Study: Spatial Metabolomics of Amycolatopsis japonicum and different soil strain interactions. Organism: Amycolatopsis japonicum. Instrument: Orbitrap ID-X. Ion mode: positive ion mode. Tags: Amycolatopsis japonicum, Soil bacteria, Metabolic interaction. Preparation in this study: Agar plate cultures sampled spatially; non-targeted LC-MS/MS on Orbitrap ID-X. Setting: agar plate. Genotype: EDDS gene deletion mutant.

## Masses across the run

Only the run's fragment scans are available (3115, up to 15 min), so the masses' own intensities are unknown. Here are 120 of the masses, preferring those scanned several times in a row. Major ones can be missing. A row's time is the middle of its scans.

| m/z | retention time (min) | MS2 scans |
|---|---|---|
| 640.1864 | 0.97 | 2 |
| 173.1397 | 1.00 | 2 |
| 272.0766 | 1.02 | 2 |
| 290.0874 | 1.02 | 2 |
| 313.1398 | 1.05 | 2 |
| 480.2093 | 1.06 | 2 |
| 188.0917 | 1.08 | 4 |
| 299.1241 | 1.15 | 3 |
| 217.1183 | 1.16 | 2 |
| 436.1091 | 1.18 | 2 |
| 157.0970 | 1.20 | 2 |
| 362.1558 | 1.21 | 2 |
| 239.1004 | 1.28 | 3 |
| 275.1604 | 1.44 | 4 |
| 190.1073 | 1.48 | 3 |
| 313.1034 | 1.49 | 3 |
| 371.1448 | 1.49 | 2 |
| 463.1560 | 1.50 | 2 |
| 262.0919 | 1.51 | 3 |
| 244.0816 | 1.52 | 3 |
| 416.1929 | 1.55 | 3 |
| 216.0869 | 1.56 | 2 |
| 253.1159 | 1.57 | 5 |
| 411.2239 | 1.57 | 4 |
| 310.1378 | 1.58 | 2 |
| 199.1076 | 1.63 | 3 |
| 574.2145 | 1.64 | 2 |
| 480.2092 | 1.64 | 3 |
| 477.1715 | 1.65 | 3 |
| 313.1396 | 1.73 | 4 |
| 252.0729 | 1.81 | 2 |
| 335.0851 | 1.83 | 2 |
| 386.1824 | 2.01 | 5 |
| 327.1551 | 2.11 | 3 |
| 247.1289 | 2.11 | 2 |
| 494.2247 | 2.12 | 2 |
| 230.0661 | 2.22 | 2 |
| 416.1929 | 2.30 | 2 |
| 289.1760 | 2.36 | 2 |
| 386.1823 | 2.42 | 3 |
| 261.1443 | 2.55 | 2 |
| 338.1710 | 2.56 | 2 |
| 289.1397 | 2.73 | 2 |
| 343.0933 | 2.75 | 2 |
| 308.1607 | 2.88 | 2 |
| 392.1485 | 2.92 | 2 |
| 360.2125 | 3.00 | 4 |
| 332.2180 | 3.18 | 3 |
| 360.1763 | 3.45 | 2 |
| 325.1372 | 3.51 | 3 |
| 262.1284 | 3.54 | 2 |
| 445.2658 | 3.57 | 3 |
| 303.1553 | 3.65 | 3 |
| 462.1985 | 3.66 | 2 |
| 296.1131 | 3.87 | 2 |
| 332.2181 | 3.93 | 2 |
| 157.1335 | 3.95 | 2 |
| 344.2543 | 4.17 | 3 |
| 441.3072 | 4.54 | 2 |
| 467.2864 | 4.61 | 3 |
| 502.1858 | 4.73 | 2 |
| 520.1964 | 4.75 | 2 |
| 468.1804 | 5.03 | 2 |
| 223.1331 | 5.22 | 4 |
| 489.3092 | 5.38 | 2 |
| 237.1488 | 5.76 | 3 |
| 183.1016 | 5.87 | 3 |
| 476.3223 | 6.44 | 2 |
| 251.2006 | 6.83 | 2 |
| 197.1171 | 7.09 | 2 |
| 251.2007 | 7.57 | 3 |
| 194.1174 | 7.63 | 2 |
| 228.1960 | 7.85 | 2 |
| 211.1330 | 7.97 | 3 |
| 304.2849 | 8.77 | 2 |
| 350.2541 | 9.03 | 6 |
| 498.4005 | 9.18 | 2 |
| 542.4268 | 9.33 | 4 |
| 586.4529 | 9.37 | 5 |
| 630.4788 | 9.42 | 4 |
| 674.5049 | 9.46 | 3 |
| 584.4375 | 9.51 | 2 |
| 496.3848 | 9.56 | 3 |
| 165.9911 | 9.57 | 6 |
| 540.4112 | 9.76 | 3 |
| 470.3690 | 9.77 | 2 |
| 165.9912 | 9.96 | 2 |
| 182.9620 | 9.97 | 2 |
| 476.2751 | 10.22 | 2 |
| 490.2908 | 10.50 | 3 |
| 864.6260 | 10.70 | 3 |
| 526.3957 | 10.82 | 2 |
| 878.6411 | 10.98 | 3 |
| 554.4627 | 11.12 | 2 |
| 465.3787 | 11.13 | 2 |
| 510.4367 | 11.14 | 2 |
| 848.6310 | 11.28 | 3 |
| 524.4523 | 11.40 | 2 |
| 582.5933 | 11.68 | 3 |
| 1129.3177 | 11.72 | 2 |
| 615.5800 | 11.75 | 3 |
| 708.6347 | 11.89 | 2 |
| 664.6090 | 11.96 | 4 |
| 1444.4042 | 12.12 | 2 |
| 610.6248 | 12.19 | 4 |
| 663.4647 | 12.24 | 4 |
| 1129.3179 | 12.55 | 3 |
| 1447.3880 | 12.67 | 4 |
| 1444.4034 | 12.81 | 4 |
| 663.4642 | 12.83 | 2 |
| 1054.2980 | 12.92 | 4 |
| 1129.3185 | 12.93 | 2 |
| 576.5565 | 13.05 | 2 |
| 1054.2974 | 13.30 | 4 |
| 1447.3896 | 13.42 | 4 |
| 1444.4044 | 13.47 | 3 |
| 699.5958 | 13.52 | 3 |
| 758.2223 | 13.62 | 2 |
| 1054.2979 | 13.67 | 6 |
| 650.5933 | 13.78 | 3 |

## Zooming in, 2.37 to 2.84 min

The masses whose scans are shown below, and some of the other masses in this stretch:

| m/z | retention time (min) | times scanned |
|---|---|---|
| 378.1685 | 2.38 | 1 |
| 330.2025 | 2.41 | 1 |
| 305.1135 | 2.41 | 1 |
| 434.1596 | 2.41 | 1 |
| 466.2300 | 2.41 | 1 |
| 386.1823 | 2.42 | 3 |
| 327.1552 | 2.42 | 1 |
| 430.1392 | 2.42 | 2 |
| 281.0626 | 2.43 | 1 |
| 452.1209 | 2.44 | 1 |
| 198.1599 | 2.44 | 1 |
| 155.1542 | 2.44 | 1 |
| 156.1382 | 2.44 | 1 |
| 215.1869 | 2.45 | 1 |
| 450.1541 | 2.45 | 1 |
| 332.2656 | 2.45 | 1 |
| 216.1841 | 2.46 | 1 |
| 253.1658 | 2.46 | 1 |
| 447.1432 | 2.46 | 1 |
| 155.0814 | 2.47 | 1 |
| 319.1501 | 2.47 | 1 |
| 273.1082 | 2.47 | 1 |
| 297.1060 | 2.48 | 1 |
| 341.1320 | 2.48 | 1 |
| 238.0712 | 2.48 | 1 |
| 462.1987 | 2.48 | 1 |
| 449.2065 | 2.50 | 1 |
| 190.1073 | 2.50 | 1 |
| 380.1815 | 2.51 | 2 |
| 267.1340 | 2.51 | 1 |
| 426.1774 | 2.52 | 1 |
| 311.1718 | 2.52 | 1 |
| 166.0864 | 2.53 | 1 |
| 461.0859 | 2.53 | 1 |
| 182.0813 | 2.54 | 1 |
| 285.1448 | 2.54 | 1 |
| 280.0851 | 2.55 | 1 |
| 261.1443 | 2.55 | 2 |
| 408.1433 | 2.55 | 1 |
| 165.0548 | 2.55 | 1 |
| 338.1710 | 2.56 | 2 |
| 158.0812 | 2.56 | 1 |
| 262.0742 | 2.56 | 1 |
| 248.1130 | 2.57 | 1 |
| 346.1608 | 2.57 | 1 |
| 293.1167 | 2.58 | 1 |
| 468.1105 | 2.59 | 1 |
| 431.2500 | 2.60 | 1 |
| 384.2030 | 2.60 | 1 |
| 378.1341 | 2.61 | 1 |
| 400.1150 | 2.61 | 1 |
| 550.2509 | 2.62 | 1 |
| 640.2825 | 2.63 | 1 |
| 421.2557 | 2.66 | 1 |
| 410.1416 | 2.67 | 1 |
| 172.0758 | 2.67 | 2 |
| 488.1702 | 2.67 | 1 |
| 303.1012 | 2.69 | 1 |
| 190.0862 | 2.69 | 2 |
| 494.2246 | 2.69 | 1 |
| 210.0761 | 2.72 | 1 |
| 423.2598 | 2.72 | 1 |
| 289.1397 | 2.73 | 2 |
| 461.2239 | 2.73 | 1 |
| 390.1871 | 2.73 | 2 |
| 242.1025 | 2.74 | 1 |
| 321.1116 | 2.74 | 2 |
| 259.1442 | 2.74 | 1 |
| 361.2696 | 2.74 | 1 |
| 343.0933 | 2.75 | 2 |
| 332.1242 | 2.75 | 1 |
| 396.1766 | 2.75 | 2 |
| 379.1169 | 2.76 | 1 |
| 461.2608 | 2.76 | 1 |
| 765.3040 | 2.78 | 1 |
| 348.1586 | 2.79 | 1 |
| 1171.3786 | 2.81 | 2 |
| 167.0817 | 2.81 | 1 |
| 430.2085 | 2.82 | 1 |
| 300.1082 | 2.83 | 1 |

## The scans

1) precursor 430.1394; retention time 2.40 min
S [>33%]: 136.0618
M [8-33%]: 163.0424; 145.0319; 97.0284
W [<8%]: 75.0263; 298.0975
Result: C16H24N5O7S+; most likely C16H23N5O7S as [M+H]+. No structure assigned. (p = 0.89). Likely class: 5'-deoxyribonucleosides.
Peaks:
  75.0263 = C3H7S+
  97.0284 = C5H5O2+
  136.0618 = C5H6N5+
  145.0319 = C6H9O2S+
  163.0424 = C6H11O3S+
Chance of each structure for C16H23N5O7S [M+H]+:
  20% CSCC1OC(n2cnc3c(NC4OC(CO)C(O)C4O)ncnc32)C(O)C1O (in silico)
  80% something else

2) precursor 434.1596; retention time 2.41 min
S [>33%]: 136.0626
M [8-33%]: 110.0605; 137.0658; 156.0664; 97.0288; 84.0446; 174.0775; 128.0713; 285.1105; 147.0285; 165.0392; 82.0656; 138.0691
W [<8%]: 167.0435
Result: Small ions: 174.0775 C8H8N5+, 147.0285 C5H7O5+, 97.0288 C5H5O2+, 84.0446 C4H6NO+. Commonly read as 84.0446 (glutamate or glutamine fragment), though other structures fit.

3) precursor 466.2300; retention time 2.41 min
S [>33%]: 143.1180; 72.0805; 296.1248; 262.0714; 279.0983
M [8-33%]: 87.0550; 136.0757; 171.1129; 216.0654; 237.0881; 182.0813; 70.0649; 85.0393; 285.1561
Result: C21H32N5O7+; most likely C21H31N5O7 as [M+H]+. No structure assigned. (p = 0.87). Likely class: Polypeptides.
Peaks:
  70.0649 = C4H8N+
  72.0805 = C4H10N+
  85.0393 = C3H5N2O+
  87.0550 = C3H7N2O+
  136.0757 = C8H10NO+
  143.1180 = C7H15N2O+
  171.1129 = C8H15N2O2+
  182.0813 = C9H12NO3+
  216.0654 = C12H10NO3+
  262.0714 = C13H12NO5+
  285.1561 = C12H21N4O4+
  296.1248 = C15H20O6+•
Chance of each structure for C21H31N5O7 [M+H]+:
  17% CC(C)CC(NC(=O)CN)C(=O)NC(CC(N)=O)C(=O)NC(Cc1ccc(O)cc1)C(=O)O (in silico)
  3% CCC(C)C(NC(=O)CN)C(=O)NC(CC(N)=O)C(=O)NC(Cc1ccc(O)cc1)C(=O)O (in silico)
  80% something else

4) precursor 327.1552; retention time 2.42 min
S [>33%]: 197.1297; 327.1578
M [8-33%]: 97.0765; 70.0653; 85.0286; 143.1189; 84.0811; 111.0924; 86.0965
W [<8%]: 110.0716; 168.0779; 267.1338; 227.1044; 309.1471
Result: Small ions: 86.0965 C5H12N+, 85.0286 C4H5O2+, 84.0811 C5H10N+, 70.0653 C4H8N+. Commonly read as 70.0653 (proline immonium), though other structures fit.

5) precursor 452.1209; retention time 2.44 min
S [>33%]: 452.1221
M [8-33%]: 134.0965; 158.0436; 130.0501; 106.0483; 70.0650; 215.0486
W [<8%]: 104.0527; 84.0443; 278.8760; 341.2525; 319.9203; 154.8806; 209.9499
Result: Comes out with scan 1, and together they fit one molecule, C16H23N5O7S, as [M+H]+ there and [M+Na]+ here. That would make the ion C16H23N5NaO7S+.
Peaks:
  70.0650 = C4H8N+
  84.0443 = C4H6NO+
  104.0527 = C4H10NS+
  130.0501 = C5H8NO3+
  134.0965 = C9H12N+
  452.1221 = C16H23N5NaO7S+ precursor

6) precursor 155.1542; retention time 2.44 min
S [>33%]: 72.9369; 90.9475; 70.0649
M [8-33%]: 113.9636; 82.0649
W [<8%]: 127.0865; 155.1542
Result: Ion formula probably C9H19N2+. Possibly formed in the source. Much of the strong signal is not assigned to this ion.

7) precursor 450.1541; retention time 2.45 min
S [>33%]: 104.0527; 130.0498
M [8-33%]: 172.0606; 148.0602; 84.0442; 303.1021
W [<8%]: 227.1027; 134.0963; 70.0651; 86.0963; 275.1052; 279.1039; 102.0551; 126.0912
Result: Small ions: 172.0606 C7H10NO4+, 148.0602 C5H10NO4+, 134.0963 C9H12N+, 130.0498 C5H8NO3+, 84.0442 C4H6NO+, 70.0651 C4H8N+. Ranked ion formulas (unconfirmed): C17H28N3O9S+ 0.42.

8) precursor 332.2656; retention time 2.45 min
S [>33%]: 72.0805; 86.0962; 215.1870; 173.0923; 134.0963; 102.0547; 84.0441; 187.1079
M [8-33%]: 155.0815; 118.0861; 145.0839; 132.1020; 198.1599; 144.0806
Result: Small ions: 173.0923 C7H13N2O3+, 132.1020 C6H14NO2+, 118.0861 C5H12NO2+, 102.0547 C4H8NO2+, 86.0962 C5H12N+, 84.0441 C4H6NO+, 72.0805 C4H10N+. Commonly read as 86.0962 (leucine or isoleucine immonium), 84.0441 (glutamate or glutamine fragment), though other structures fit. Ranked ion formulas (unconfirmed): C15H34N5O3+ 0.23.

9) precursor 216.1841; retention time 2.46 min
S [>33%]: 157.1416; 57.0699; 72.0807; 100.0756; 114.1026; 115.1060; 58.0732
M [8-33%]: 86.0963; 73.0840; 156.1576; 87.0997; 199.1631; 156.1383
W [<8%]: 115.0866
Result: Small ions: 156.1383 C9H18NO+.

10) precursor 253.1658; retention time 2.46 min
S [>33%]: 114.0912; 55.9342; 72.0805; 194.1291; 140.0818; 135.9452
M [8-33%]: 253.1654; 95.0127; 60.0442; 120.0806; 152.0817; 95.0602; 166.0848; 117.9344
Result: Small ions: 152.0817 C7H10N3O+, 140.0818 C6H10N3O+, 120.0806 C8H10N+, 114.0912 C6H12NO+, 95.0602 C5H7N2+, 72.0805 C4H10N+, 60.0442 C2H6NO+. Commonly read as 120.0806 (phenylalanine immonium), though other structures fit.

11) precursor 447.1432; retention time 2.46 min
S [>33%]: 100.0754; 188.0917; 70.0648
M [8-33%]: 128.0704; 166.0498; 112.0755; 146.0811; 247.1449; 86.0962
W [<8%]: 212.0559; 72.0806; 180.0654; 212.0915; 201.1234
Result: Small ions: 146.0811 C6H12NO3+, 128.0704 C6H10NO2+, 112.0755 C6H10NO+, 100.0754 C5H10NO+, 86.0962 C5H12N+, 72.0806 C4H10N+, 70.0648 C4H8N+. Commonly read as 70.0648 (proline immonium), though other structures fit. Ranked ion formulas (unconfirmed): C21H24ClN4O5+ 0.29.

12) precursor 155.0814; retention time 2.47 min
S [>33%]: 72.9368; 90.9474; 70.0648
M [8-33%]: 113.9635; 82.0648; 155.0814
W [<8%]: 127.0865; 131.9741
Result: Ion formula probably C7H11N2O2+. Much of the strong signal is not assigned to this ion.

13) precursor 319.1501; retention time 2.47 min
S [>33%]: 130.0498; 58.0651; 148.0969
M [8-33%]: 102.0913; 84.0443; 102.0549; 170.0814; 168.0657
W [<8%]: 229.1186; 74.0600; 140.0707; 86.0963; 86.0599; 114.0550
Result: C13H23N2O7+; most likely C13H22N2O7 as [M+H]+. No structure assigned. (p = 0.88).
Peaks:
  58.0651 = C3H8N+
  74.0600 = C3H8NO+
  84.0443 = C4H6NO+
  86.0963 = C5H12N+
  102.0549 = C4H8NO2+
  102.0913 = C5H12NO+
  130.0498 = C5H8NO3+
  140.0707 = C7H10NO2+
  148.0969 = C6H14NO3+
  168.0657 = C8H10NO3+
  170.0814 = C8H12NO3+
  229.1186 = C10H17N2O4+

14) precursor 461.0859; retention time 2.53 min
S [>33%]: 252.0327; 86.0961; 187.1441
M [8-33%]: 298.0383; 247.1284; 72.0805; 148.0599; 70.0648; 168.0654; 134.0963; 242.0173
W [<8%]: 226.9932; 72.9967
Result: Small ions: 168.0654 C8H10NO3+, 134.0963 C9H12N+, 86.0961 C5H12N+, 72.0805 C4H10N+, 70.0648 C4H8N+. Commonly read as 86.0961 (leucine or isoleucine immonium), though other structures fit. Ranked ion formulas (unconfirmed): C17H21N2O11S+ 0.15.

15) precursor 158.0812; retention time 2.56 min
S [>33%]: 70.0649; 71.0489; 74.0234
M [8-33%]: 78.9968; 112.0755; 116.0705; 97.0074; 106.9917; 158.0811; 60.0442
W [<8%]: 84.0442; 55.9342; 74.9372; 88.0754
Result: Composition C7H12NO3+; not identified further. (p = 1.00).
Peaks:
  60.0442 = C2H6NO+
  70.0649 = C4H8N+
  71.0489 = C4H7O+
  74.0234 = C2H4NO2+
  84.0442 = C4H6NO+
  88.0754 = C4H10NO+
  112.0755 = C6H10NO+
  116.0705 = C5H10NO2+
  158.0811 = C7H12NO3+ precursor

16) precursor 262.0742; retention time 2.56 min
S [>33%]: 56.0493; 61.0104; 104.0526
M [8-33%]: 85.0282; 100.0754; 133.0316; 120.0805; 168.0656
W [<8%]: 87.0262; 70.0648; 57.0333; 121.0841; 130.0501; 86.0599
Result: Composition C10H16NO5S+; not identified further. (p = 0.99). Likely class: Carboxylic acids and derivatives.
Peaks:
  56.0493 = C3H6N+
  57.0333 = C3H5O+
  61.0104 = C2H5S+
  70.0648 = C4H8N+
  85.0282 = C4H5O2+
  86.0599 = C4H8NO+
  87.0262 = C4H7S+
  100.0754 = C5H10NO+
  104.0526 = C4H10NS+
  120.0805 = C8H10N+
  130.0501 = C5H8NO3+
  133.0316 = C5H9O2S+
  168.0656 = C8H10NO3+
Chance of each structure for C10H15NO5S [M+H]+:
  5% CSCCC(NC(=O)C1CCC(=O)O1)C(=O)O (in silico)
  5% CSCCC(NC(=O)C1=COCCO1)C(=O)O
  4% CSCCC(NC(=O)CCC(=O)C=O)C(=O)O (in silico)
  86% something else

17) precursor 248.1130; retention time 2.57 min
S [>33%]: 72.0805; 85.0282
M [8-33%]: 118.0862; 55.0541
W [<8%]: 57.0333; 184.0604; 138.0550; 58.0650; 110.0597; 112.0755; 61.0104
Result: C10H18NO6+; most likely C10H17NO6 as [M+H]+. No structure assigned. (p = 0.97). Likely class: Carboxylic acids and derivatives.
Peaks:
  55.0541 = C4H7+
  57.0333 = C3H5O+
  58.0650 = C3H8N+
  72.0805 = C4H10N+
  85.0282 = C4H5O2+
  110.0597 = C6H8NO+
  118.0862 = C5H12NO2+
  138.0550 = C7H8NO2+
  184.0604 = C8H10NO4+

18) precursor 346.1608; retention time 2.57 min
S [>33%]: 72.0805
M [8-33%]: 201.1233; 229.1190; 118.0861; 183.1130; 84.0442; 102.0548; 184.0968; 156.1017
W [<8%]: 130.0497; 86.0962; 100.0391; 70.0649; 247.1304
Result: C14H24N3O7+; most likely C14H23N3O7 as [M+H]+. No structure assigned. (p = 0.98). Likely class: Carboxylic acids and derivatives.
Peaks:
  72.0805 = C4H10N+
  84.0442 = C4H6NO+
  86.0962 = C5H12N+
  100.0391 = C4H6NO2+
  102.0548 = C4H8NO2+
  118.0861 = C5H12NO2+
  130.0497 = C5H8NO3+
  156.1017 = C8H14NO2+
  183.1130 = C9H15N2O2+
  184.0968 = C9H14NO3+
  201.1233 = C9H17N2O3+
Chance of each structure for C14H23N3O7 [M+H]+:
  11% CC(=O)NCC(=O)NC(CCC(=O)NC(C(=O)O)C(C)C)C(=O)O (in silico)
  89% something else

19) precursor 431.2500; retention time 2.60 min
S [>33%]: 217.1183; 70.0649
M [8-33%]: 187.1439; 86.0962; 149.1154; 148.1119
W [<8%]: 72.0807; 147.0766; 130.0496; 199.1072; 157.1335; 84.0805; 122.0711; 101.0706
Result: C19H35N4O7+; most likely C19H34N4O7 as [M+H]+. No structure assigned. (p = 0.97). Likely class: Polypeptides.
Peaks:
  70.0649 = C4H8N+
  72.0807 = C4H10N+
  86.0962 = C5H12N+
  130.0496 = C5H8NO3+
  147.0766 = C5H11N2O3+
  148.1119 = C10H14N+
  187.1439 = C9H19N2O2+
  217.1183 = C9H17N2O4+
Chance of each structure for C19H34N4O7 [M+H]+:
  20% CCC(C)C(N)C(=O)NC(C(=O)N1CCCC1C(=O)NC(C(=O)O)C(C)O)C(C)O (in silico)
  80% something else

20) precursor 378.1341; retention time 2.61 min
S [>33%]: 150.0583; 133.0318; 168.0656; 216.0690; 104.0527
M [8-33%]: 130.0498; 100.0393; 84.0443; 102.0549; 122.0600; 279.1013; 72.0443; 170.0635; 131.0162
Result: C14H24N3O7S+; most likely C14H23N3O7S as [M+H]+. No structure assigned. (p = 0.98). Likely class: Carboxylic acids and derivatives.
Peaks:
  72.0443 = C3H6NO+
  84.0443 = C4H6NO+
  100.0393 = C4H6NO2+
  102.0549 = C4H8NO2+
  104.0527 = C4H10NS+
  122.0600 = C7H8NO+
  130.0498 = C5H8NO3+
  131.0162 = C5H7O2S+
  133.0318 = C5H9O2S+
  150.0583 = C5H12NO2S+
  168.0656 = C8H10NO3+
  170.0635 = C8H12NOS+
  216.0690 = C9H14NO3S+
  279.1013 = C10H19N2O5S+
Chance of each structure for C14H23N3O7S [M+H]+:
  19% CSCCC(NC(=O)CCC(NC(=O)CNC(C)=O)C(=O)O)C(=O)O (in silico)
  81% something else

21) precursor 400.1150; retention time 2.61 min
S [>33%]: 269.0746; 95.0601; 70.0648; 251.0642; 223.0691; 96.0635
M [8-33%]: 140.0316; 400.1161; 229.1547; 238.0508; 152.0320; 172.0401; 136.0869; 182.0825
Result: Elutes with scan 20, and the two masses fit one molecule, C14H23N3O7S, as [M+H]+ there and [M+Na]+ here. The ion is then C14H23N3NaO7S+.
Peaks:
  70.0648 = C4H8N+
  95.0601 = C5H7N2+
  136.0869 = C7H10N3+
  140.0316 = C4H7NNaO3+
  152.0320 = C5H7NNaO3+
  172.0401 = C5H11NNaO2S+
  223.0691 = C8H12N2NaO4+
  229.1547 = C11H21N2O3+
  238.0508 = C9H13NNaO3S+
  251.0642 = C9H12N2NaO5+
  269.0746 = C9H14N2NaO6+
  400.1161 = C14H23N3NaO7S+ precursor

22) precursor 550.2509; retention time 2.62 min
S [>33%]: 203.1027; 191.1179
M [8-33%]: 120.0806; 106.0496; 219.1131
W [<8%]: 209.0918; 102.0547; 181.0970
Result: Composition C25H36N5O9+; not identified further. (p = 1.00). Likely class: Polypeptides.
Peaks:
  106.0496 = C3H8NO3+
  120.0806 = C8H10N+
  191.1179 = C11H15N2O+
  203.1027 = C8H15N2O4+
  209.0918 = C10H13N2O3+
  219.1131 = C12H15N2O2+

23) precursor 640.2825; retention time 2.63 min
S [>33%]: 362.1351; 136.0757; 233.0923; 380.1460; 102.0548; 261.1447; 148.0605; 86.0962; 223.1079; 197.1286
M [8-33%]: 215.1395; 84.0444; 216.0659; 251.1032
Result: Ion formula probably C28H42N5O12+. (p = 0.64).
Peaks:
  84.0444 = C4H6NO+
  86.0962 = C5H12N+
  102.0548 = C4H8NO2+
  136.0757 = C8H10NO+
  148.0605 = C5H10NO4+
  197.1286 = C10H17N2O2+
  215.1395 = C10H19N2O3+
  216.0659 = C12H10NO3+
  223.1079 = C11H15N2O3+
  233.0923 = C12H13N2O3+
  251.1032 = C12H15N2O4+
  261.1447 = C11H21N2O5+
  362.1351 = C17H20N3O6+
Chance of each structure for C28H41N5O12 [M+H]+:
  8% CCC(C)C(NC(=O)C(CCC(=O)O)NC(=O)C(Cc1ccc(O)cc1)NC(=O)C(N)CO)C(=O)NC(CCC(=O)O)C(=O)O (in silico)
  4% CCCCC(NC(=O)C(CO)NC(=O)C(Cc1ccc(O)cc1)NC(=O)C(CO)NC(C)=O)C(=O)NC(CCC(=O)O)C(=O)O
  88% something else

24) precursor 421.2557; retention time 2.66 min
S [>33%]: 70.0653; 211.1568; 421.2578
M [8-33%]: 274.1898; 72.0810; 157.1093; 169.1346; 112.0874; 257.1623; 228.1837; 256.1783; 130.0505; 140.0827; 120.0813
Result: C20H33N6O4+; most likely C20H32N6O4 as [M+H]+. No structure assigned. (p = 0.96). Likely class: Polypeptides.
Peaks:
  70.0653 = C4H8N+
  72.0810 = C4H10N+
  112.0874 = C5H10N3+
  120.0813 = C8H10N+
  130.0505 = C5H8NO3+
  274.1898 = C14H22N6+•
  421.2578 = C20H33N6O4+ precursor
Chance of each structure for C20H32N6O4 [M+H]+:
  49% Arg-Val-Phe, CC(C)C(NC(=O)C(N)CCCN=C(N)N)C(=O)NC(Cc1ccccc1)C(=O)O
  51% something else

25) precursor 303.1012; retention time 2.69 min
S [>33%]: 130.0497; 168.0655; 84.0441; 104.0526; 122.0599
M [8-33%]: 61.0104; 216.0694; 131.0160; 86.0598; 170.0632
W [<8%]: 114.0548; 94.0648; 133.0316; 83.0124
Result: Composition C12H19N2O5S+; not identified further. (p = 0.96). Likely class: Carboxylic acids and derivatives.
Peaks:
  61.0104 = C2H5S+
  83.0124 = C4H3O2+
  84.0441 = C4H6NO+
  86.0598 = C4H8NO+
  94.0648 = C6H8N+
  104.0526 = C4H10NS+
  114.0548 = C5H8NO2+
  122.0599 = C7H8NO+
  130.0497 = C5H8NO3+
  131.0160 = C5H7O2S+
  133.0316 = C5H9O2S+
  168.0655 = C8H10NO3+
  170.0632 = C8H12NOS+
  216.0694 = C9H14NO3S+

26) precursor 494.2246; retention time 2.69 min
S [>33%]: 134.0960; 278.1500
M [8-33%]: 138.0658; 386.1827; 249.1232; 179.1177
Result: Small ions: 138.0658 C6H8N3O+, 134.0960 C9H12N+. Ranked ion formulas (unconfirmed): C22H32N5O8+ 0.23.

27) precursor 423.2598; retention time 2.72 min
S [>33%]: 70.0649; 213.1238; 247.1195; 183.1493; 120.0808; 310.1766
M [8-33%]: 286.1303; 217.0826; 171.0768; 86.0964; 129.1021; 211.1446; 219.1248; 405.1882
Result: C21H35N4O5+; most likely C21H34N4O5 as [M+H]+. No structure assigned. (p = 0.90). Likely class: Polypeptides. A better scan would help confirm this.
Peaks:
  70.0649 = C4H8N+
  86.0964 = C5H12N+
  120.0808 = C8H10N+
  129.1021 = C6H13N2O+
  171.0768 = C7H11N2O3+
  183.1493 = C10H19N2O+
  211.1446 = C11H19N2O2+
  213.1238 = C10H17N2O3+
  217.0826 = C8H13N2O5+
  219.1248 = C13H17NO2+•
  247.1195 = C12H15N4O2+
  310.1766 = C15H24N3O4+
Chance of each structure for C21H34N4O5 [M+H]+:
  10% CC(C)CC(N)C(=O)N1CCCC1C(=O)N1CCCC1C(=O)N1CCCC1C(=O)O (in silico)
  7% CCC(C)C(N)C(=O)N1CCCC1C(=O)N1CCCC1C(=O)N1CCCC1C(=O)O (in silico)
  83% something else

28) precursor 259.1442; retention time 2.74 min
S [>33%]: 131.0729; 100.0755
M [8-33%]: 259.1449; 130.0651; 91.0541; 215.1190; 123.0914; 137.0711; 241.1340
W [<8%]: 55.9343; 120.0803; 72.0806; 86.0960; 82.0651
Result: Composition C15H19N2O2+; not identified further. (p = 0.99).
Peaks:
  72.0806 = C4H10N+
  82.0651 = C5H8N+
  86.0960 = C5H12N+
  91.0541 = C7H7+
  100.0755 = C5H10NO+
  120.0803 = C8H10N+
  123.0914 = C7H11N2+
  130.0651 = C9H8N+
  131.0729 = C9H9N+•
  137.0711 = C7H9N2O+
  241.1340 = C15H17N2O+
  259.1449 = C15H19N2O2+ precursor

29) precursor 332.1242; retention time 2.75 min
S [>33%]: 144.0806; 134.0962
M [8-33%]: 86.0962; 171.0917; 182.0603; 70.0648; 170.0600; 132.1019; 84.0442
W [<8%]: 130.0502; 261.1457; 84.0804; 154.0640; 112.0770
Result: C16H18N3O5+ fits the precursor's mass; [M+H]+ of C16H17N3O5. Structure not assigned.
Peaks:
  70.0648 = C4H8N+
  84.0442 = C4H6NO+
  84.0804 = C5H10N+
  86.0962 = C5H12N+
  130.0502 = C5H8NO3+
  134.0962 = C9H12N+
  144.0806 = C10H10N+
  154.0640 = C11H8N+
  170.0600 = C11H8NO+
  171.0917 = C11H11N2+
  182.0603 = C12H8NO+

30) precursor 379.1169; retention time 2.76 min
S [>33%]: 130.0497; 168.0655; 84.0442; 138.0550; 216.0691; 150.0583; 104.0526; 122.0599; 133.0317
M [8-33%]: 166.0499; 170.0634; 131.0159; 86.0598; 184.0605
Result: C14H23N2O8S+; most likely C14H22N2O8S as [M+H]+. No structure assigned. (p = 0.99). Likely class: Carboxylic acids and derivatives.
Peaks:
  84.0442 = C4H6NO+
  86.0598 = C4H8NO+
  104.0526 = C4H10NS+
  122.0599 = C7H8NO+
  130.0497 = C5H8NO3+
  131.0159 = C5H7O2S+
  133.0317 = C5H9O2S+
  138.0550 = C7H8NO2+
  150.0583 = C5H12NO2S+
  166.0499 = C8H8NO3+
  168.0655 = C8H10NO3+
  170.0634 = C8H12NOS+
  184.0605 = C8H10NO4+
  216.0691 = C9H14NO3S+
Chance of each structure for C14H22N2O8S [M+H]+:
  21% CSCCC(NC(=O)CCC(NC(=O)CCC(=O)O)C(=O)O)C(=O)O (in silico)
  79% something else

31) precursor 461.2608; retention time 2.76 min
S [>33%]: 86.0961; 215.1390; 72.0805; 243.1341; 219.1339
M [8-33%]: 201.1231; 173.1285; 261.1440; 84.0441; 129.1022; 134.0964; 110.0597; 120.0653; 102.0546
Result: C20H37N4O8+; most likely C20H36N4O8 as [M+H]+. No structure assigned. (p = 0.96).
Peaks:
  72.0805 = C4H10N+
  84.0441 = C4H6NO+
  86.0961 = C5H12N+
  102.0546 = C4H8NO2+
  110.0597 = C6H8NO+
  120.0653 = C4H10NO3+
  129.1022 = C6H13N2O+
  134.0964 = C9H12N+
  173.1285 = C8H17N2O2+
  201.1231 = C9H17N2O3+
  215.1390 = C10H19N2O3+
  219.1339 = C9H19N2O4+
  243.1341 = C11H19N2O4+
  261.1440 = C11H21N2O5+

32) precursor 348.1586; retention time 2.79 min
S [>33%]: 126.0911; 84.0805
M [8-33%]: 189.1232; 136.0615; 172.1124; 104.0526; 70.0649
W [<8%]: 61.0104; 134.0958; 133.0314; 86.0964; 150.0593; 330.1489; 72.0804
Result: Ranked ion formulas (unconfirmed): C14H26N3O5S+ 0.87. The first would be C14H25N3O5S as [M+H]+. Assuming C14H26N3O5S+: assigned ions: 189.1232 C8H17N2O3+, 172.1124 C12H14N+, 134.0958 C9H12N+, 133.0314 C5H9O2S+, 126.0911 C7H12NO+, 104.0526 C4H10NS+, 86.0964 C5H12N+, 84.0805 C5H10N+, 70.0649 C4H8N+, 61.0104 C2H5S+.

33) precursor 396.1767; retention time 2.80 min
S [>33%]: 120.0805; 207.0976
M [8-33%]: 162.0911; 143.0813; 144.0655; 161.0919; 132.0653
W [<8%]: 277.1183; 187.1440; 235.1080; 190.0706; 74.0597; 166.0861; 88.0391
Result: C18H26N3O7+; most likely C18H25N3O7 as [M+H]+. No structure assigned. (p = 0.98). Likely class: Carboxylic acids and derivatives.
Peaks:
  74.0597 = C3H8NO+
  88.0391 = C3H6NO2+
  120.0805 = C8H10N+
  132.0653 = C5H10NO3+
  143.0813 = C6H11N2O2+
  144.0655 = C6H10NO3+
  161.0919 = C6H13N2O3+
  162.0911 = C10H12NO+
  166.0861 = C9H12NO2+
  187.1440 = C9H19N2O2+
  190.0706 = C7H12NO5+
  207.0976 = C7H15N2O5+
  235.1080 = C12H15N2O3+
  277.1183 = C14H17N2O4+

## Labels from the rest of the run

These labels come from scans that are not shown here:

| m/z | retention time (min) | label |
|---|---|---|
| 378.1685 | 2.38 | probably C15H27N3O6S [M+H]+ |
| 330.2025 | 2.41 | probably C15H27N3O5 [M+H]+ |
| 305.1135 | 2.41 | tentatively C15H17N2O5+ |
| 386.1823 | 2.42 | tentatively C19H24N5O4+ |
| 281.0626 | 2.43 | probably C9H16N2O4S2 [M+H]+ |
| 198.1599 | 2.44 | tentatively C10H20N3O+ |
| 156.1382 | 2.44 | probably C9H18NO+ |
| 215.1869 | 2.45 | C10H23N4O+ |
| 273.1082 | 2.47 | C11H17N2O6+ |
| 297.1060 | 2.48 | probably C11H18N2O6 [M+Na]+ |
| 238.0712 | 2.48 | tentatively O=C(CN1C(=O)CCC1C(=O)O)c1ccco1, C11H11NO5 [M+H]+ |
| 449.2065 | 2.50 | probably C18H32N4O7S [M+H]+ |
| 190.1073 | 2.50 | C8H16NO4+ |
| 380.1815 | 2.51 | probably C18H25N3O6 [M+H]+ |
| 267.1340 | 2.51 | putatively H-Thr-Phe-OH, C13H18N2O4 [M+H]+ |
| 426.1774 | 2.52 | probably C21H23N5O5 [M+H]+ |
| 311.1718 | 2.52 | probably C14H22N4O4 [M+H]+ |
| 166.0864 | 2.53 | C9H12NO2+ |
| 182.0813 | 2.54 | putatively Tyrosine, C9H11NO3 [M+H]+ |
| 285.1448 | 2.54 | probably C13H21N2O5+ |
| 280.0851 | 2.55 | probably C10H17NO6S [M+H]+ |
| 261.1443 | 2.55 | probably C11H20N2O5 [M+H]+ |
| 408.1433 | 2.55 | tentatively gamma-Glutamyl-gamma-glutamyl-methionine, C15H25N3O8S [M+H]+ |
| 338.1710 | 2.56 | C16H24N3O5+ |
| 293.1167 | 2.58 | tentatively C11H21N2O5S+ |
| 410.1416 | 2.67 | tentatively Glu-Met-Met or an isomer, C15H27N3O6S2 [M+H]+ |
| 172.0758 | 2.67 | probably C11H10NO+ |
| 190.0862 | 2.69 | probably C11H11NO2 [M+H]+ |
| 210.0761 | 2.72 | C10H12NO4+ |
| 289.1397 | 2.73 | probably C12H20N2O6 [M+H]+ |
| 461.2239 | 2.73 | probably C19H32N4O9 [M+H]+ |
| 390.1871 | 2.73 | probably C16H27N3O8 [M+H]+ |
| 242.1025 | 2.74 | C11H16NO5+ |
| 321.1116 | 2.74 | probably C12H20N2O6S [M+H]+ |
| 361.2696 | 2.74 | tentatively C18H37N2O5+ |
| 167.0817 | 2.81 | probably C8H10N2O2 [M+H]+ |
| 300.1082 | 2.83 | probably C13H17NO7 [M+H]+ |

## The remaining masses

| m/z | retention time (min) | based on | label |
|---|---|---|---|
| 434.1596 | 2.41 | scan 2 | unassigned |
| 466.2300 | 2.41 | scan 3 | probably C21H31N5O7 [M+H]+ |
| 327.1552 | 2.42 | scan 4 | unassigned |
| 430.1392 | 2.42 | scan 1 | probably C16H23N5O7S [M+H]+ |
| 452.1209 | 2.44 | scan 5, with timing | probably [M+Na]+ of the molecule that gives 430.1392 (C16H23N5O7S) |
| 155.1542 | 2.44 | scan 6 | tentatively C9H19N2+ (the spectrum may be mixed) |
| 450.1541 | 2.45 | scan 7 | unassigned |
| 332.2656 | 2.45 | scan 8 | unassigned |
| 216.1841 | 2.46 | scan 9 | unassigned |
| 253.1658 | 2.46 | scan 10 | unassigned |
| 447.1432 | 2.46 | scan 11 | unassigned |
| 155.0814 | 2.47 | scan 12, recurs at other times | tentatively C7H11N2O2+ (the spectrum may be mixed) (perhaps background, or a peak's tail) |
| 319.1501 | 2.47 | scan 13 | probably C13H22N2O7 [M+H]+ |
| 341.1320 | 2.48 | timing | probably [M+Na]+ of the molecule that gives 319.1501 (C13H22N2O7) |
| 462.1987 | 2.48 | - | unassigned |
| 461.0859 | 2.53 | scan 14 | unassigned |
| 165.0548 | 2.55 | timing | probably [M+H-NH3]+ of the molecule that gives 182.0813 (putatively Tyrosine) |
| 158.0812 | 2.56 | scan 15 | C7H12NO3+ |
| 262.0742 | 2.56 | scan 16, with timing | probably [M+H-H2O]+ of the molecule that gives 280.0851 (C10H17NO6S) |
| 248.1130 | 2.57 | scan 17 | probably C10H17NO6 [M+H]+ |
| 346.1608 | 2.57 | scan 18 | probably C14H23N3O7 [M+H]+ |
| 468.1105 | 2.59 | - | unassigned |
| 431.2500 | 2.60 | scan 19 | probably C19H34N4O7 [M+H]+ |
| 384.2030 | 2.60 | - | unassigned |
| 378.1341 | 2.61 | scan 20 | probably C14H23N3O7S [M+H]+ |
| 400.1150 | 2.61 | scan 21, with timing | probably [M+Na]+ of the molecule that gives 378.1341 (C14H23N3O7S) |
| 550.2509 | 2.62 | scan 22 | C25H36N5O9+ |
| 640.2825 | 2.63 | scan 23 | tentatively C28H42N5O12+ |
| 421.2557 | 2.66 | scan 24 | probably C20H32N6O4 [M+H]+ |
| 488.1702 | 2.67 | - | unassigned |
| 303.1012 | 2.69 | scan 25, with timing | probably [M+H-H2O]+ of the molecule that gives 321.1116 (C12H20N2O6S) |
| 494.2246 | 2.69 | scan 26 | unassigned |
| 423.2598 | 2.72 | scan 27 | probably C21H34N4O5 [M+H]+ |
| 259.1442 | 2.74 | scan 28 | C15H19N2O2+ |
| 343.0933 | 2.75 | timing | probably [M+Na]+ of the molecule that gives 321.1116 (C12H20N2O6S) |
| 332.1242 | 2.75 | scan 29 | probably C16H17N3O5 [M+H]+ |
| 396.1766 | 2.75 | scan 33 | probably C18H25N3O7 [M+H]+ |
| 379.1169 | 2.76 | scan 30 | probably C14H22N2O8S [M+H]+ |
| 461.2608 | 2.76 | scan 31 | probably C20H36N4O8 [M+H]+ |
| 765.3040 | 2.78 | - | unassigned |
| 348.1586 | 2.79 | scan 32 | unassigned |
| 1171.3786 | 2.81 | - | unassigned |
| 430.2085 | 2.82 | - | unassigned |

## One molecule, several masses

- At 2.42 min, 2 masses probably come from one molecule, C16H23N5O7S: 430.1392 [M+H]+ and 452.1209 [M+Na]+.
- At 2.47 min, 2 masses probably come from one molecule, C13H22N2O7: 319.1501 [M+H]+ and 341.1320 [M+Na]+.
- At 2.54 min, 2 masses probably come from one molecule, putatively Tyrosine (C9H11NO3): 182.0813 [M+H]+ and 165.0548 [M+H-NH3]+.
- At 2.55 min, 2 masses probably come from one molecule, C10H17NO6S: 280.0851 [M+H]+ and 262.0742 [M+H-H2O]+.
- At 2.61 min, 2 masses probably come from one molecule, C14H23N3O7S: 378.1341 [M+H]+ and 400.1150 [M+Na]+.
- At 2.74 min, 3 masses probably come from one molecule, C12H20N2O6S: 321.1116 [M+H]+, 343.0933 [M+Na]+ and 303.1012 [M+H-H2O]+.